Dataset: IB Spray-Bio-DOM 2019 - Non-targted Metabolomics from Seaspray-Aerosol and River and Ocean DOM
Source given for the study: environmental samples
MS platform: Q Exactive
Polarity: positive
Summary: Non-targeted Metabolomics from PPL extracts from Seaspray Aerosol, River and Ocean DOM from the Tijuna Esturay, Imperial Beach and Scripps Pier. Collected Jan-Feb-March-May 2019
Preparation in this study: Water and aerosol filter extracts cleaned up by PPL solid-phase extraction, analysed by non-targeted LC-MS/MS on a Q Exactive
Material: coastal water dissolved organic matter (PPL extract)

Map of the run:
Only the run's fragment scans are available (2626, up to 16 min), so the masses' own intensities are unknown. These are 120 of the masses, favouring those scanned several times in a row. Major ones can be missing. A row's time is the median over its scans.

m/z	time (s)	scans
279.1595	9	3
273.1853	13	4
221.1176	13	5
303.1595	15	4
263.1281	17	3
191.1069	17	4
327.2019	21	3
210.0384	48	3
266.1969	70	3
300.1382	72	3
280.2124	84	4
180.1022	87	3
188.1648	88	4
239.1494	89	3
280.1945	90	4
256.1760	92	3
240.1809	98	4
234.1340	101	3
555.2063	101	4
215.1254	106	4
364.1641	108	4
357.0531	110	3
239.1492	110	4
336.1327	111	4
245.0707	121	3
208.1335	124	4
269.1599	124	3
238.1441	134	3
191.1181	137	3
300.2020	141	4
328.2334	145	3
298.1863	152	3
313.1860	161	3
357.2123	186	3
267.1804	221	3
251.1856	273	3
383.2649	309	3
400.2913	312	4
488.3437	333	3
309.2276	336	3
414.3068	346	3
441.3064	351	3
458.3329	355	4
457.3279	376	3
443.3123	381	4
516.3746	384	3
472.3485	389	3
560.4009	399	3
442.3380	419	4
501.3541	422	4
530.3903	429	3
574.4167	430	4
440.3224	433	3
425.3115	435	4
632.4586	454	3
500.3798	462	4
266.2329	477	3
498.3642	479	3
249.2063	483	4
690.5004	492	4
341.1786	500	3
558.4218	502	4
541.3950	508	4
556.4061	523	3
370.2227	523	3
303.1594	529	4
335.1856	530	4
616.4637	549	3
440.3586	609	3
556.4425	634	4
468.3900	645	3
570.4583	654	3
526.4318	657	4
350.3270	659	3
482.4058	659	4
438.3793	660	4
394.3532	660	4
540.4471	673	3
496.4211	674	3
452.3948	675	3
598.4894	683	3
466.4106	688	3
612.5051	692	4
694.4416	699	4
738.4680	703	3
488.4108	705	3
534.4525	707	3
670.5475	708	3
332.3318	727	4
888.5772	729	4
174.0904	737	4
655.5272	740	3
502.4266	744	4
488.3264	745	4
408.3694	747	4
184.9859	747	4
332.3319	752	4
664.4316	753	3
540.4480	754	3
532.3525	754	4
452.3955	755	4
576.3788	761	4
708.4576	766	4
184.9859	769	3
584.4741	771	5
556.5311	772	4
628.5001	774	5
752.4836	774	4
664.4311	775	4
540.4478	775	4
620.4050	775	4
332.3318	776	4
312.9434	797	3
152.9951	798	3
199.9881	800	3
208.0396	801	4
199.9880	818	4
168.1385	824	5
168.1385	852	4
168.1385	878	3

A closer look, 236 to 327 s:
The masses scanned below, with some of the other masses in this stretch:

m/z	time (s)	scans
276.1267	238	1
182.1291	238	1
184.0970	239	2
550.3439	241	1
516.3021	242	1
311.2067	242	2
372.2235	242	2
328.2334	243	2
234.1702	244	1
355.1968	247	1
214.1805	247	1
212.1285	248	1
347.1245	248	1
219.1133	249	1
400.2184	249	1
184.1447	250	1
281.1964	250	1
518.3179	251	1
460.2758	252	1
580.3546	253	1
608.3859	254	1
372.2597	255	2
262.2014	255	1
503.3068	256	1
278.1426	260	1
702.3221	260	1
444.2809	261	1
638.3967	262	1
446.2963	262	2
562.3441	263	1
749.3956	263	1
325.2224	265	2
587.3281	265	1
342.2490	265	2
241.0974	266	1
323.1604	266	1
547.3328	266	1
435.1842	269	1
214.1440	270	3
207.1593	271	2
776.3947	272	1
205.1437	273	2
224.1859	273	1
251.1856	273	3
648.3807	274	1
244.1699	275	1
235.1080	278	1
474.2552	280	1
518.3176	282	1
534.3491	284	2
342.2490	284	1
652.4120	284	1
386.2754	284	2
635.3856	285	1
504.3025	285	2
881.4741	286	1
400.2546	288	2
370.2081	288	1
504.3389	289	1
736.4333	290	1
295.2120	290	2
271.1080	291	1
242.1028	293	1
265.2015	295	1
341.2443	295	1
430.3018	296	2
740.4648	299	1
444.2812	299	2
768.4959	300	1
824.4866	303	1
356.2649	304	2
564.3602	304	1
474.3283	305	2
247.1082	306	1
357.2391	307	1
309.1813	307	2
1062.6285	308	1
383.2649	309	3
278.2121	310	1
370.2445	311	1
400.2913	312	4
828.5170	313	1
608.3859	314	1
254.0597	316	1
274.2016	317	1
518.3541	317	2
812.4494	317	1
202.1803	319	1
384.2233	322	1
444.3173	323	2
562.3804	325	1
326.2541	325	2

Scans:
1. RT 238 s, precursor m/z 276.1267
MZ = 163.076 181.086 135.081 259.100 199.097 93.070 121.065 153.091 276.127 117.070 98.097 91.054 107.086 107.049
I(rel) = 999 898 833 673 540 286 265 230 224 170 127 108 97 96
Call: C12H22NO4S+; most likely C12H18O4S as [M+NH4]+. No structure assigned.
Peaks:
91.054 C7H7+
93.070 C7H9+
107.049 C7H7O+
107.086 C8H11+
117.070 C9H9+
121.065 C8H9O+
135.081 C9H11O+
153.091 C9H13O2+
163.076 C10H11O2+
181.086 C10H13O3+
199.097 C10H15O4+
259.100 C12H19O4S+
276.127 C12H22NO4S+ precursor

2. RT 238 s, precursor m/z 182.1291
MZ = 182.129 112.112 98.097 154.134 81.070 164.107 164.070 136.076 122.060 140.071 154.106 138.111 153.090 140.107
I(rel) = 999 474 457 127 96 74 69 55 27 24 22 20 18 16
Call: C9H16N3O+; most likely C9H15N3O as [M+H]+. No structure assigned.
Ranked candidates for C9H15N3O [M+H]+:
2-amino-1-methyl-1,3-diazaspiro[4.5]dec-2-en-4-one, CN1C(N)=NC(=O)C12CCCCC2 (12%)
9-methyl-2-methylimino-1,3-diazaspiro[4.4]nonan-4-one, CN=C1NC(=O)C2(CCCC2C)N1 (8%)
CN1C(=O)C2(CCCCC2)N=C1N (in silico) (3%)
something else (77%)
Peaks:
81.070 C6H9+
98.097 C6H12N+
112.112 C7H14N+
122.060 C7H8NO+
136.076 C8H10NO+
154.134 C8H16N3+
182.129 C9H16N3O+ precursor

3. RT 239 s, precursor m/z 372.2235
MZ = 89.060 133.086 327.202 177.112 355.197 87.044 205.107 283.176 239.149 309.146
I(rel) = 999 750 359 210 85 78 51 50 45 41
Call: C15H34NO9+; most likely C15H30O9 as [M+NH4]+. No structure assigned.
Ranked candidates for C15H30O9 [M+NH4]+:
O=C(O)CCOCCOCCOCCOCCOCCOCCO (43%)
COC(=O)COCCOCCOCCOCCOCCOCCO (9%)
something else (48%)
Peaks:
87.044 C4H7O2+
89.060 C4H9O2+
133.086 C6H13O3+
177.112 C8H17O4+
239.149 C10H23O6+
283.176 C12H27O7+
327.202 C14H31O8+
355.197 C15H31O9+

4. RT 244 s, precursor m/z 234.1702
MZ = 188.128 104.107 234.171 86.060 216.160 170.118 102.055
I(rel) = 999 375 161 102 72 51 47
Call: Ion formula C11H24NO4+; adduct and structure open. Likely class: Organooxygen compounds.
Peaks:
86.060 C4H8NO+
102.055 C4H8NO2+
104.107 C5H14NO+
170.118 C9H16NO2+
188.128 C9H18NO3+
216.160 C11H22NO3+
234.171 C11H24NO4+ precursor

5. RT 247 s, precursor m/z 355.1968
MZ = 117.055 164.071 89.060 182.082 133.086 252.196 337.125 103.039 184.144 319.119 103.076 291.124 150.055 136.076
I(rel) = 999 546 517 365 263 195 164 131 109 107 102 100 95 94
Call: Comes out with scan 3, and together they fit one molecule, C15H30O9, as [M+NH4]+ there and [M+H]+ here. [M+H]+ of C15H30O9; a weak lead is COC(=O)COCCOCCOCCOCCOCCOCCO or something close to it. Likely class: Carboxylic acids and derivatives. A better scan would help confirm this.
Ranked candidates for C15H30O9 [M+H]+:
COC(=O)COCCOCCOCCOCCOCCOCCO (24%)
something else (76%)
Peaks:
89.060 C4H9O2+
103.039 C4H7O3+
103.076 C5H11O2+
117.055 C5H9O3+
133.086 C6H13O3+

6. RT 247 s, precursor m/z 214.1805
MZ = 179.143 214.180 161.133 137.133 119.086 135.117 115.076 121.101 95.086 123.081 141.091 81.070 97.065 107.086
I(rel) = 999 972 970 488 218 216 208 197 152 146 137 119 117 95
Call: Ion formula C12H24NO2+; adduct and structure open.
Peaks:
81.070 C6H9+
95.086 C7H11+
97.065 C6H9O+
107.086 C8H11+
115.076 C6H11O2+
119.086 C9H11+
121.101 C9H13+
135.117 C10H15+
137.133 C10H17+
141.091 C8H13O2+
161.133 C12H17+
179.143 C12H19O+
214.180 C12H24NO2+ precursor

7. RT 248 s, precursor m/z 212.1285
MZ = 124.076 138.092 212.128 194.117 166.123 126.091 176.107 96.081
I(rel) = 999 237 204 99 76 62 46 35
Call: Ion formula C11H18NO3+; adduct and structure open.
Peaks:
124.076 C7H10NO+
126.091 C7H12NO+
138.092 C8H12NO+
166.123 C10H16NO+
176.107 C11H14NO+
194.117 C11H16NO2+
212.128 C11H18NO3+ precursor

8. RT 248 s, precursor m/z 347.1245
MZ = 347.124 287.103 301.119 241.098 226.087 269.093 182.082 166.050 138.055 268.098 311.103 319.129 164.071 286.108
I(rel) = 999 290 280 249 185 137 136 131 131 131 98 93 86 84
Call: C17H19N2O6+; most likely C17H18N2O6 as [M+H]+. No structure assigned.
Peaks:
138.055 C7H8NO2+
164.071 C9H10NO2+
166.050 C8H8NO3+
182.082 C9H12NO3+
226.087 C14H12NO2+
241.098 C14H13N2O2+
268.098 C16H14NO3+
269.093 C15H13N2O3+
286.108 C16H16NO4+
287.103 C15H15N2O4+
301.119 C16H17N2O4+
311.103 C17H15N2O4+
319.129 C16H19N2O5+
347.124 C17H19N2O6+ precursor

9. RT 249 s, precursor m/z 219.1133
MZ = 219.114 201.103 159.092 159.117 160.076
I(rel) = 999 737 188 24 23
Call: C12H15N2O2+; most likely C12H14N2O2 as [M+H]+. No structure assigned.
Peaks:
159.092 C10H11N2+
201.103 C12H13N2O+
219.114 C12H15N2O2+ precursor

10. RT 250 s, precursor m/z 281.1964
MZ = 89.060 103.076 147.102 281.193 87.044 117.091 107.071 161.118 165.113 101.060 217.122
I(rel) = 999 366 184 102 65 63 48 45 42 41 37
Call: C13H29O6+; most likely C13H28O6 as [M+H]+. No structure assigned.
Peaks:
87.044 C4H7O2+
89.060 C4H9O2+
101.060 C5H9O2+
103.076 C5H11O2+
107.071 C4H11O3+
117.091 C6H13O2+
147.102 C7H15O3+
161.118 C8H17O3+
165.113 C7H17O4+
281.193 C13H29O6+ precursor

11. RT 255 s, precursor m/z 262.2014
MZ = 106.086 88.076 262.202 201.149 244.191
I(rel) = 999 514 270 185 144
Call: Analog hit: a known compound | O=C(CCCCCCCCCO)N(CCO)CCO | [M+H]+ | delta -14.0157 | -CH2. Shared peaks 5, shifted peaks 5. That gives C13H27NO4 ([M+H]+). Reads as one CH2 fewer (demethylated form or lower homolog). The formula is firmer than the structure.
Peaks:
88.076 C4H10NO+
106.086 C4H12NO2+
201.149 C11H21O3+
244.191 C13H26NO3+
262.202 C13H28NO4+ precursor

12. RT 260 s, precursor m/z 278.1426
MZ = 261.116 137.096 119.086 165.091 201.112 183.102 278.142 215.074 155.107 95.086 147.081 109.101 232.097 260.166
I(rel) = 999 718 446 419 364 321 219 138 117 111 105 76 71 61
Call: C12H24NO4S+; most likely C12H20O4S as [M+NH4]+. No structure assigned.
Peaks:
95.086 C7H11+
109.101 C8H13+
119.086 C9H11+
137.096 C9H13O+
147.081 C10H11O+
155.107 C9H15O2+
165.091 C10H13O2+
183.102 C10H15O3+
201.112 C10H17O4+
215.074 C10H15O3S+
261.116 C12H21O4S+
278.142 C12H24NO4S+ precursor

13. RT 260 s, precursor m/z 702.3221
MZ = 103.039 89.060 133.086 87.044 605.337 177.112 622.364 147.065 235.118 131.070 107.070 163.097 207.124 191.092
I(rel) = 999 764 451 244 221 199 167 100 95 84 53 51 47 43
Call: Fragments with one fitting formula: 147.065 C6H11O4+, 133.086 C6H13O3+, 131.070 C6H11O3+, 107.070 C4H11O3+, 103.039 C4H7O3+, 89.060 C4H9O2+, 87.044 C4H7O2+. Often a marker: 133.086 (polyethylene glycol unit), 89.060 (polyethylene glycol unit); isomers are possible. No formula scored well. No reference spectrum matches.

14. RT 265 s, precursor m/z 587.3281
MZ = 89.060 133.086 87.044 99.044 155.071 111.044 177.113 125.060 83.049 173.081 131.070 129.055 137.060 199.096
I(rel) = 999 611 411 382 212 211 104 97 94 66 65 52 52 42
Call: Ion formula C26H51O14+; adduct and structure open.
Peaks:
83.049 C5H7O+
87.044 C4H7O2+
89.060 C4H9O2+
99.044 C5H7O2+
111.044 C6H7O2+
125.060 C7H9O2+
129.055 C6H9O3+
131.070 C6H11O3+
133.086 C6H13O3+
137.060 C8H9O2+
155.071 C8H11O3+
173.081 C8H13O4+
177.113 C8H17O4+
199.096 C10H15O4+

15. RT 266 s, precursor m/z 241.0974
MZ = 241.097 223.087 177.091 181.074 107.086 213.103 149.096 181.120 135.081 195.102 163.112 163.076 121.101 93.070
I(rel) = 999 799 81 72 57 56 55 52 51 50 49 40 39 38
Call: [M+H]+ of C14H12N2O2; a weak lead is O=C(O)CCc1nccc2c1[nH]c1ccccc12 or something close to it.
Ranked candidates for C14H12N2O2 [M+H]+:
O=C(O)CCc1nccc2c1[nH]c1ccccc12 (10%)
something else (90%)
Peaks:
93.070 C7H9+
163.076 C10H11O2+
213.103 C13H13N2O+
223.087 C14H11N2O+
241.097 C14H13N2O2+ precursor

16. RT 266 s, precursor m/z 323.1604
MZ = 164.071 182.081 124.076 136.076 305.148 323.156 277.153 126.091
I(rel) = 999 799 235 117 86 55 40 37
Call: Best ion formula, uncertain: C16H23N2O5+.
Peaks:
124.076 C7H10NO+
136.076 C8H10NO+
164.071 C9H10NO2+
182.081 C9H12NO3+

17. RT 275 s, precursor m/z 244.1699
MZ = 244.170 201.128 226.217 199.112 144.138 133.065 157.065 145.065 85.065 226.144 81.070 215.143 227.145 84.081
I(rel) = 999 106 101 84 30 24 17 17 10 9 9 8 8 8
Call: C16H22NO+; most likely C16H21NO as [M+H]+. No structure assigned.
Ranked candidates for C16H21NO [M+H]+:
3-Hydroxymorphinan, Oc1ccc2c(c1)C13CCCCC1C(C2)NCC3 (20%)
O=C1CC=CC2=C1CC1NCCC23CCCCC13 (13%)
Oc1ccc2c(c1)C13CCCCC1(CCN3)CC2 (7%)
something else (60%)
Peaks:
81.070 C6H9+
84.081 C5H10N+
85.065 C5H9O+
133.065 C9H9O+
144.138 C8H18NO+
145.065 C10H9O+
157.065 C11H9O+
199.112 C14H15O+
201.128 C14H17O+
215.143 C15H19O+
244.170 C16H22NO+ precursor

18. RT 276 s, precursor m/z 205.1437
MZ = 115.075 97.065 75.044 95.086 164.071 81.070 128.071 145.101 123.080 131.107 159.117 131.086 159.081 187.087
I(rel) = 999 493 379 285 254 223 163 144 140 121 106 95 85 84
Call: C10H21O4+; most likely C10H20O4 as [M+H]+. No structure assigned.
Peaks:
75.044 C3H7O2+
81.070 C6H9+
95.086 C7H11+
97.065 C6H9O+
115.075 C6H11O2+
123.080 C8H11O+
131.107 C7H15O2+

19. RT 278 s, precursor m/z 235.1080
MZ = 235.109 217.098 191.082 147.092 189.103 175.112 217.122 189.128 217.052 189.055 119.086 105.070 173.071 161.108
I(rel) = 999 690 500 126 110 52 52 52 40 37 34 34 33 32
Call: C12H15N2O3+; most likely C12H14N2O3 as [M+H]+. No structure assigned.
Ranked candidates for C12H14N2O3 [M+H]+:
4-(2-hydroxyethyl)-6,7-dimethyl-1H-quinoxaline-2,3-dione, Cc1cc2[nH]c(=O)c(=O)n(CCO)c2cc1C (29%)
something else (71%)
Peaks:
105.070 C8H9+
119.086 C9H11+
147.092 C9H11N2+
161.108 C10H13N2+
173.071 C10H9N2O+
189.055 C11H9O3+
189.103 C11H13N2O+
191.082 C10H11N2O2+
217.098 C12H13N2O2+
235.109 C12H15N2O3+ precursor

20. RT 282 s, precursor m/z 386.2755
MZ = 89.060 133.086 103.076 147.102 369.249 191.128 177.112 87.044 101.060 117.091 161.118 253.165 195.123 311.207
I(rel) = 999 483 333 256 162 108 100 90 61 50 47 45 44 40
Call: C17H40NO8+; most likely C17H36O8 as [M+NH4]+. No structure assigned. Likely class: Organooxygen compounds.
Peaks:
87.044 C4H7O2+
89.060 C4H9O2+
101.060 C5H9O2+
103.076 C5H11O2+
117.091 C6H13O2+
133.086 C6H13O3+
147.102 C7H15O3+
161.118 C8H17O3+
177.112 C8H17O4+
191.128 C9H19O4+
195.123 C8H19O5+
253.165 C11H25O6+
369.249 C17H37O8+

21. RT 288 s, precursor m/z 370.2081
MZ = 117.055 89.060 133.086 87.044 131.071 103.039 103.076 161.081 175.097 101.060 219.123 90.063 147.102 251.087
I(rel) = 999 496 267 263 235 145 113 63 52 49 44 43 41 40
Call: C15H32NO9+; most likely C15H28O9 as [M+NH4]+. No structure assigned. Likely class: Carboxylic acids and derivatives.
Ranked candidates for C15H28O9 [M+NH4]+:
COC(=O)CCOCCOCCOCCOCCOCCC(=O)O (17%)
CCOC(=O)COCCOCCOCCOCCOCC(=O)OC (in silico) (15%)
COC(=O)CCOCCOCCOCCOCCOCC(=O)OC (8%)
something else (60%)
Peaks:
87.044 C4H7O2+
89.060 C4H9O2+
101.060 C5H9O2+
103.039 C4H7O3+
103.076 C5H11O2+
117.055 C5H9O3+
131.071 C6H11O3+
133.086 C6H13O3+
147.102 C7H15O3+
161.081 C7H13O4+
175.097 C8H15O4+
219.123 C10H19O5+

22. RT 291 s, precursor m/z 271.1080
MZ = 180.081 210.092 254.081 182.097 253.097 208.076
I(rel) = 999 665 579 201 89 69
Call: Putatively 10,11-Dihydro-10,11-dihydroxycarbamazepine (C15H14N2O3, [M+H]+): NC(=O)N1c2ccccc2C(O)C(O)c2ccccc21. Compound class: Organoheterocyclic compounds > Benzazepines.
Peaks:
180.081 C13H10N+
182.097 C13H12N+
208.076 C14H10NO+
210.092 C14H12NO+
253.097 C15H13N2O2+
254.081 C15H12NO3+

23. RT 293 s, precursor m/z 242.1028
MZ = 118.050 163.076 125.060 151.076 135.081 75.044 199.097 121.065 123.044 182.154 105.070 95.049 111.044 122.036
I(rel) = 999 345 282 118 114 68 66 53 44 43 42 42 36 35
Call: [M+H]+, C11H15NO5, c1ccc(OC)c(OCC(O)COC(N)=O)c1, methocarbamol [level 2] Stereochemistry is not determined. (Phenol ethers).
Peaks:
105.070 C8H9+
118.050 C4H8NO3+ from *CC(O)COC(N)=O
121.065 C8H9O+
123.044 C7H7O2+ from *Oc1ccccc1OC
125.060 C7H9O2+ from *Oc1ccccc1OC
135.081 C9H11O+
151.076 C9H11O2+
163.076 C10H11O2+
199.097 C10H15O4+

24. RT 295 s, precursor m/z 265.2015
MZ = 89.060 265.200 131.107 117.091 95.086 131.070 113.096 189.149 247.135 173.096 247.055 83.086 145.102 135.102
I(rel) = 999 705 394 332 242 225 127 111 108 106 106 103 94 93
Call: C13H29O5+; most likely C13H28O5 as [M+H]+. No structure assigned.
Peaks:
83.086 C6H11+
89.060 C4H9O2+
95.086 C7H11+
113.096 C7H13O+
117.091 C6H13O2+
131.070 C6H11O3+
131.107 C7H15O2+
135.102 C6H15O3+
145.102 C11H13+
189.149 C10H21O3+
265.200 C13H29O5+ precursor

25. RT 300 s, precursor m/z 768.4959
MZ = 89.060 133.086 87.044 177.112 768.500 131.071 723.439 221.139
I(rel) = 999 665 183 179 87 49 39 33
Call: C34H74NO17+; most likely C34H70O17 as [M+NH4]+. No structure assigned. Likely class: Organooxygen compounds.
Ranked candidates for C34H70O17 [M+NH4]+:
CCC(CO)(COCCOCCOCCOCCOCCOCCOCCO)COCCOCCOCCOCCOCCOCCOCCO (in silico) (7%)
CCC(COCCOCCOCCOCCO)(COCCOCCOCCOCCOCCO)COCCOCCOCCOCCOCCO (in silico) (4%)
something else (89%)
Peaks:
87.044 C4H7O2+
89.060 C4H9O2+
131.071 C6H11O3+
133.086 C6H13O3+
177.112 C8H17O4+
768.500 C34H74NO17+ precursor

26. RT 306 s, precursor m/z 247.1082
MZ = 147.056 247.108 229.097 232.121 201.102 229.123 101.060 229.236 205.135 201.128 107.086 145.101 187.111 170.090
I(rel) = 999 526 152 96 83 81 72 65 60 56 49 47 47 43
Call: C13H15N2O3+; most likely C13H14N2O3 as [M+H]+. No structure assigned.
Peaks:
101.060 C5H9O2+
107.086 C8H11+
145.101 C11H13+
147.056 C8H7N2O+
201.102 C12H13N2O+
229.097 C13H13N2O2+
247.108 C13H15N2O3+ precursor

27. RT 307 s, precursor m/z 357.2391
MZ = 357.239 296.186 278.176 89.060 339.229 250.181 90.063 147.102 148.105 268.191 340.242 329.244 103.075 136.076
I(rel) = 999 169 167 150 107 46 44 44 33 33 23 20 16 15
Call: Ion formula C18H33N2O5+; adduct and structure open.
Peaks:
103.075 C5H11O2+
136.076 C8H10NO+
147.102 C7H15O3+
250.181 C15H24NO2+
268.191 C15H26NO3+
278.176 C16H24NO3+
296.186 C16H26NO4+
329.244 C17H33N2O4+
339.229 C18H31N2O4+
357.239 C18H33N2O5+ precursor

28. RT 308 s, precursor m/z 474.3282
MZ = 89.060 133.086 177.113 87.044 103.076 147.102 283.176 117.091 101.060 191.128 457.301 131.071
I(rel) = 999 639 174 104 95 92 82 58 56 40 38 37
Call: C21H48NO10+; most likely C21H44O10 as [M+NH4]+. No structure assigned.
Ranked candidates for C21H44O10 [M+NH4]+:
CCOCCOCCOCCOCCOCCOCCOCCOCCOCCOC (12%)
something else (88%)
Peaks:
87.044 C4H7O2+
89.060 C4H9O2+
101.060 C5H9O2+
103.076 C5H11O2+
117.091 C6H13O2+
133.086 C6H13O3+
147.102 C7H15O3+
177.113 C8H17O4+
283.176 C12H27O7+

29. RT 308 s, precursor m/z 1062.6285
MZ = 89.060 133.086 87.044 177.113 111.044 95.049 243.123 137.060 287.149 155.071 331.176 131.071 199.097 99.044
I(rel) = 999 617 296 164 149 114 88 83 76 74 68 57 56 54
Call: Fragments with one fitting formula: 155.071 C8H11O3+, 137.060 C8H9O2+, 133.086 C6H13O3+, 131.071 C6H11O3+, 111.044 C6H7O2+, 99.044 C5H7O2+, 95.049 C6H7O+, 89.060 C4H9O2+, 87.044 C4H7O2+. Often a marker: 133.086 (polyethylene glycol unit), 89.060 (polyethylene glycol unit); isomers are possible. No formula scored well. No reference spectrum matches.

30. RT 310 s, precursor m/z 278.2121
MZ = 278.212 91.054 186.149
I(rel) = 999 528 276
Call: C17H28NO2+; most likely C17H28NO2 as [M]+. No structure assigned.
Ranked candidates:
C[N+](C)(CCCCCCCC(=O)O)Cc1ccccc1 as [M]+ (in silico) (18%)
10-(benzylamino)decanoic acid, O=C(O)CCCCCCCCCNCc1ccccc1 as [M+H]+ (4%)
something else (78%)
Peaks:
91.054 C7H7+
186.149 C10H20NO2+
278.212 C17H28NO2+ precursor

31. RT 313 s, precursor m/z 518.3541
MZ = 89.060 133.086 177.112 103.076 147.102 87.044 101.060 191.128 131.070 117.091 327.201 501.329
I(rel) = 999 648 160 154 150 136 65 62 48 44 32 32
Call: C23H52NO11+; most likely C23H48O11 as [M+NH4]+. No structure assigned. Likely class: Organooxygen compounds.
Peaks:
87.044 C4H7O2+
89.060 C4H9O2+
101.060 C5H9O2+
103.076 C5H11O2+
117.091 C6H13O2+
131.070 C6H11O3+
133.086 C6H13O3+
147.102 C7H15O3+
177.112 C8H17O4+
191.128 C9H19O4+

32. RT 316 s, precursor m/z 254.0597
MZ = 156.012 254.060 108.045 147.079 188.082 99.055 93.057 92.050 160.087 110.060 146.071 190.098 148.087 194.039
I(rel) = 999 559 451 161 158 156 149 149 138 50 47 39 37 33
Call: C10H12N3O3S+; most likely C10H11N3O3S as [M+H]+. No structure assigned.
Peaks:
92.050 C6H6N+
93.057 C6H7N+•
99.055 C4H7N2O+
108.045 C6H6NO+
110.060 C6H8NO+
146.071 C8H8N3+
147.079 C8H9N3+•
156.012 C6H6NO2S+
160.087 C9H10N3+
188.082 C10H10N3O+
254.060 C10H12N3O3S+ precursor

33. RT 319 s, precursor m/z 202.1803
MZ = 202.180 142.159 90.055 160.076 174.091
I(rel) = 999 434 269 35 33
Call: C11H24NO2+; most likely C11H23NO2 as [M+H]+. No structure assigned. Likely class: Carboxylic acids and derivatives.
Ranked candidates for C11H23NO2 [M+H]+:
CCCCCC(CC)NC(C)C(=O)O (6%)
3-(octylamino)propanoic acid, CCCCCCCCNCCC(=O)O (4%)
something else (90%)
Peaks:
90.055 C3H8NO2+
142.159 C9H20N+
202.180 C11H24NO2+ precursor

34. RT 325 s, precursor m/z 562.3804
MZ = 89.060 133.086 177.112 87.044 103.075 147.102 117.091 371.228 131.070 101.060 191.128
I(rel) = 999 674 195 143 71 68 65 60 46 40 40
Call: C25H56NO12+; most likely C25H52O12 as [M+NH4]+. No structure assigned. Likely class: Organooxygen compounds.
Ranked candidates for C25H52O12 [M+NH4]+:
CC(C)OCCOCCOCCOCCOCCOCCOCCOCCOCCOCCOCCO (6%)
CCOCCOCCOCCOCCOCCOCCOCCOCCOCCOCCOCCOC (5%)
CC(COCCOCCOCCOCCOCCO)OCC(C)OCC(C)OCCOCCOCCO (in silico) (4%)
something else (85%)
Peaks:
87.044 C4H7O2+
89.060 C4H9O2+
101.060 C5H9O2+
103.075 C5H11O2+
117.091 C6H13O2+
131.070 C6H11O3+
133.086 C6H13O3+
147.102 C7H15O3+
177.112 C8H17O4+
371.228 C16H35O9+

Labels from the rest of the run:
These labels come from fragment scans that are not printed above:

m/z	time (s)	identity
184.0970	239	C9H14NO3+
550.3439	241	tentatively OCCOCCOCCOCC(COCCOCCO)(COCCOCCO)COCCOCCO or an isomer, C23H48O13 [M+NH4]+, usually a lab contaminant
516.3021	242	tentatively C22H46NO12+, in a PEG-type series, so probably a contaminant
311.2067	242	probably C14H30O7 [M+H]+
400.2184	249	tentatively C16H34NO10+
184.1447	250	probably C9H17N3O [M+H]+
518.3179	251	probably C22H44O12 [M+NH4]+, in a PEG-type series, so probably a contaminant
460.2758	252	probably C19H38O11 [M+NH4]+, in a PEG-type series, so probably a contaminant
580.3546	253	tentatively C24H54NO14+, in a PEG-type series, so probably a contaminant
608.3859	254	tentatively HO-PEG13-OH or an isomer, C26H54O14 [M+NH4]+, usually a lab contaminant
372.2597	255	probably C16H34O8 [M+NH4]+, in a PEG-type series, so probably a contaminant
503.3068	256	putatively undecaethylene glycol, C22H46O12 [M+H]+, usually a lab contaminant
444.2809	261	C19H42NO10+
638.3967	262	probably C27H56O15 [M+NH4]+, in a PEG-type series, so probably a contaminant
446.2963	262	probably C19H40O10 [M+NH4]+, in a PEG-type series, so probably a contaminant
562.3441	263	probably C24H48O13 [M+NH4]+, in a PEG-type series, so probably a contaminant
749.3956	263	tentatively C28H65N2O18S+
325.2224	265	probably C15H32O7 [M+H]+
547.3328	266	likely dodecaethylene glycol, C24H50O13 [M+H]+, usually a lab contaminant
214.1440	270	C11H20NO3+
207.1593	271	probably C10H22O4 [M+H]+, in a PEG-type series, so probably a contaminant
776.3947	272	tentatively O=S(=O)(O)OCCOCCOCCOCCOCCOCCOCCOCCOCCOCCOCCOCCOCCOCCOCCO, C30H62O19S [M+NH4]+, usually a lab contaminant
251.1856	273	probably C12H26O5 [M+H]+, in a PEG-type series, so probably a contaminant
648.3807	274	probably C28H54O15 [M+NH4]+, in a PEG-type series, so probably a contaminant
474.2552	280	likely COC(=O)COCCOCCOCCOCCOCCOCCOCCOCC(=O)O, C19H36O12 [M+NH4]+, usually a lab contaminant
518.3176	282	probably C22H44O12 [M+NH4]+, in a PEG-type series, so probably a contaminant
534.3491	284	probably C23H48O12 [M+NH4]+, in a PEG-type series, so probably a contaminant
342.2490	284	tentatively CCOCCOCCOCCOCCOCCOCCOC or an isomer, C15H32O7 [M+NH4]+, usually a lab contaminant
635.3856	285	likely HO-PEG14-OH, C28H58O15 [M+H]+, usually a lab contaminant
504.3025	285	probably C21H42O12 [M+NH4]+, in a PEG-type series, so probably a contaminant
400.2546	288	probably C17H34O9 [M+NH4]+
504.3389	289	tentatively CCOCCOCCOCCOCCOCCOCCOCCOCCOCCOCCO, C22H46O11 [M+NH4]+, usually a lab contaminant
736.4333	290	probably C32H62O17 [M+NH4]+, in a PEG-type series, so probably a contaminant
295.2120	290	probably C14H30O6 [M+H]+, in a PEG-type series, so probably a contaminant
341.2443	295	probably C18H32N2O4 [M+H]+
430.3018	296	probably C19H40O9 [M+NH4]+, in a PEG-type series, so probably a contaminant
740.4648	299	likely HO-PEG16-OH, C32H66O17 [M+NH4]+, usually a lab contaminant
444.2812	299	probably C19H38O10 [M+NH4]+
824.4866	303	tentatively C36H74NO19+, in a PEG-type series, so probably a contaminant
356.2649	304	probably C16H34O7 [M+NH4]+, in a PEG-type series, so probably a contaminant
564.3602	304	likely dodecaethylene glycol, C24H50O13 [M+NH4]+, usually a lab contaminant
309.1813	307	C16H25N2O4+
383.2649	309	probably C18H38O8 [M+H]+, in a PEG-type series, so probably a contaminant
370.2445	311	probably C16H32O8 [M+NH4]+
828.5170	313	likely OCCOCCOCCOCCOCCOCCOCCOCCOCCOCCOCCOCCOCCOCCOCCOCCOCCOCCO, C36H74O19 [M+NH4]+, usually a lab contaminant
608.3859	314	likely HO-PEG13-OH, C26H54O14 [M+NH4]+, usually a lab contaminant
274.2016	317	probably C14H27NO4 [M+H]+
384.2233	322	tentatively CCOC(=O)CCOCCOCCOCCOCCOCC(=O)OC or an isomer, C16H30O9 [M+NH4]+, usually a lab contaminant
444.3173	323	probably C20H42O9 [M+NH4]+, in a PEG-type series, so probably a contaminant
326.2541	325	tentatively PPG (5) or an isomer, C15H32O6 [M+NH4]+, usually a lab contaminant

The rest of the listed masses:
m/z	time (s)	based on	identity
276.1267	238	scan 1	probably C12H18O4S [M+NH4]+
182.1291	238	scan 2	probably C9H15N3O [M+H]+
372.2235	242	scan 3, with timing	probably [M+NH4]+ of the molecule that gives 355.1968 (tentatively COC(=O)COCCOCCOCCOCCOCCOCCO or an isomer), usually a lab contaminant
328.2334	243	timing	probably [M+NH4]+ of the molecule that gives 311.2067 (C14H30O7)
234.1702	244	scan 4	C11H24NO4+
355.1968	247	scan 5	tentatively COC(=O)COCCOCCOCCOCCOCCOCCO or an isomer, C15H30O9 [M+H]+, usually a lab contaminant
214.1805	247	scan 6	C12H24NO2+
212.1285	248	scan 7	C11H18NO3+
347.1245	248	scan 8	probably C17H18N2O6 [M+H]+
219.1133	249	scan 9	probably C12H14N2O2 [M+H]+
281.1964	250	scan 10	probably C13H28O6 [M+H]+
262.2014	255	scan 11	probably C13H27NO4 [M+H]+
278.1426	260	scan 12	probably C12H20O4S [M+NH4]+
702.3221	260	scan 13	unknown
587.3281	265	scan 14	C26H51O14+
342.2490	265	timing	probably [M+NH4]+ of the molecule that gives 325.2224 (C15H32O7)
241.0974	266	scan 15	tentatively O=C(O)CCc1nccc2c1[nH]c1ccccc12 or an isomer, C14H12N2O2 [M+H]+
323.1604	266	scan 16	tentatively C16H23N2O5+
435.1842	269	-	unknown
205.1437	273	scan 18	probably C10H20O4 [M+H]+
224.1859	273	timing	probably [M+NH4]+ of the molecule that gives 207.1593 (C10H22O4), in a PEG-type series, so probably a contaminant
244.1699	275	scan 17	probably C16H21NO [M+H]+
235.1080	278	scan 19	probably C12H14N2O3 [M+H]+
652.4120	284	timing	probably [M+NH4]+ of the molecule that gives 635.3856 (likely HO-PEG14-OH), usually a lab contaminant
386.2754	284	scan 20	probably C17H36O8 [M+NH4]+, in a PEG-type series, so probably a contaminant
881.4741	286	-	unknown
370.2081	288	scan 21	probably C15H28O9 [M+NH4]+
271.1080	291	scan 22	putatively 10,11-Dihydro-10,11-dihydroxycarbamazepine, C15H14N2O3 [M+H]+
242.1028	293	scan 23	putatively methocarbamol, C11H15NO5 [M+H]+
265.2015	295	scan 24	probably C13H28O5 [M+H]+
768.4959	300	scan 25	probably C34H70O17 [M+NH4]+
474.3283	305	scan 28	probably C21H44O10 [M+NH4]+, in a PEG-type series, so probably a contaminant
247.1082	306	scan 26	probably C13H14N2O3 [M+H]+
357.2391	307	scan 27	C18H33N2O5+
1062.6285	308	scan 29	unknown
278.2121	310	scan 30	probably C17H28NO2 [M]+
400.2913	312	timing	probably [M+NH4]+ of the molecule that gives 383.2649 (C18H38O8), in a PEG-type series, so probably a contaminant
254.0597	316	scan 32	probably C10H11N3O3S [M+H]+
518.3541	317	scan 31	probably C23H48O11 [M+NH4]+, in a PEG-type series, so probably a contaminant
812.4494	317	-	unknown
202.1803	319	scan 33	probably C11H23NO2 [M+H]+
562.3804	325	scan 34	probably C25H52O12 [M+NH4]+, in a PEG-type series, so probably a contaminant

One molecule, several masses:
- At 242 s, 2 masses probably come from one molecule, C14H30O7: 311.2067 [M+H]+ and 328.2334 [M+NH4]+.
- At 247 s, 2 masses probably come from one molecule, tentatively COC(=O)COCCOCCOCCOCCOCCOCCO or an isomer (C15H30O9), usually a lab contaminant: 355.1968 [M+H]+ and 372.2235 [M+NH4]+.
- At 265 s, 2 masses probably come from one molecule, C15H32O7: 325.2224 [M+H]+ and 342.2490 [M+NH4]+.
- At 271 s, 2 masses probably come from one molecule, C10H22O4, in a PEG-type series, so probably a contaminant: 207.1593 [M+H]+ and 224.1859 [M+NH4]+.
- At 285 s, 2 masses probably come from one molecule, likely HO-PEG14-OH (C28H58O15), usually a lab contaminant: 635.3856 [M+H]+ and 652.4120 [M+NH4]+.
- At 309 s, 2 masses probably come from one molecule, C18H38O8, in a PEG-type series, so probably a contaminant: 383.2649 [M+H]+ and 400.2913 [M+NH4]+.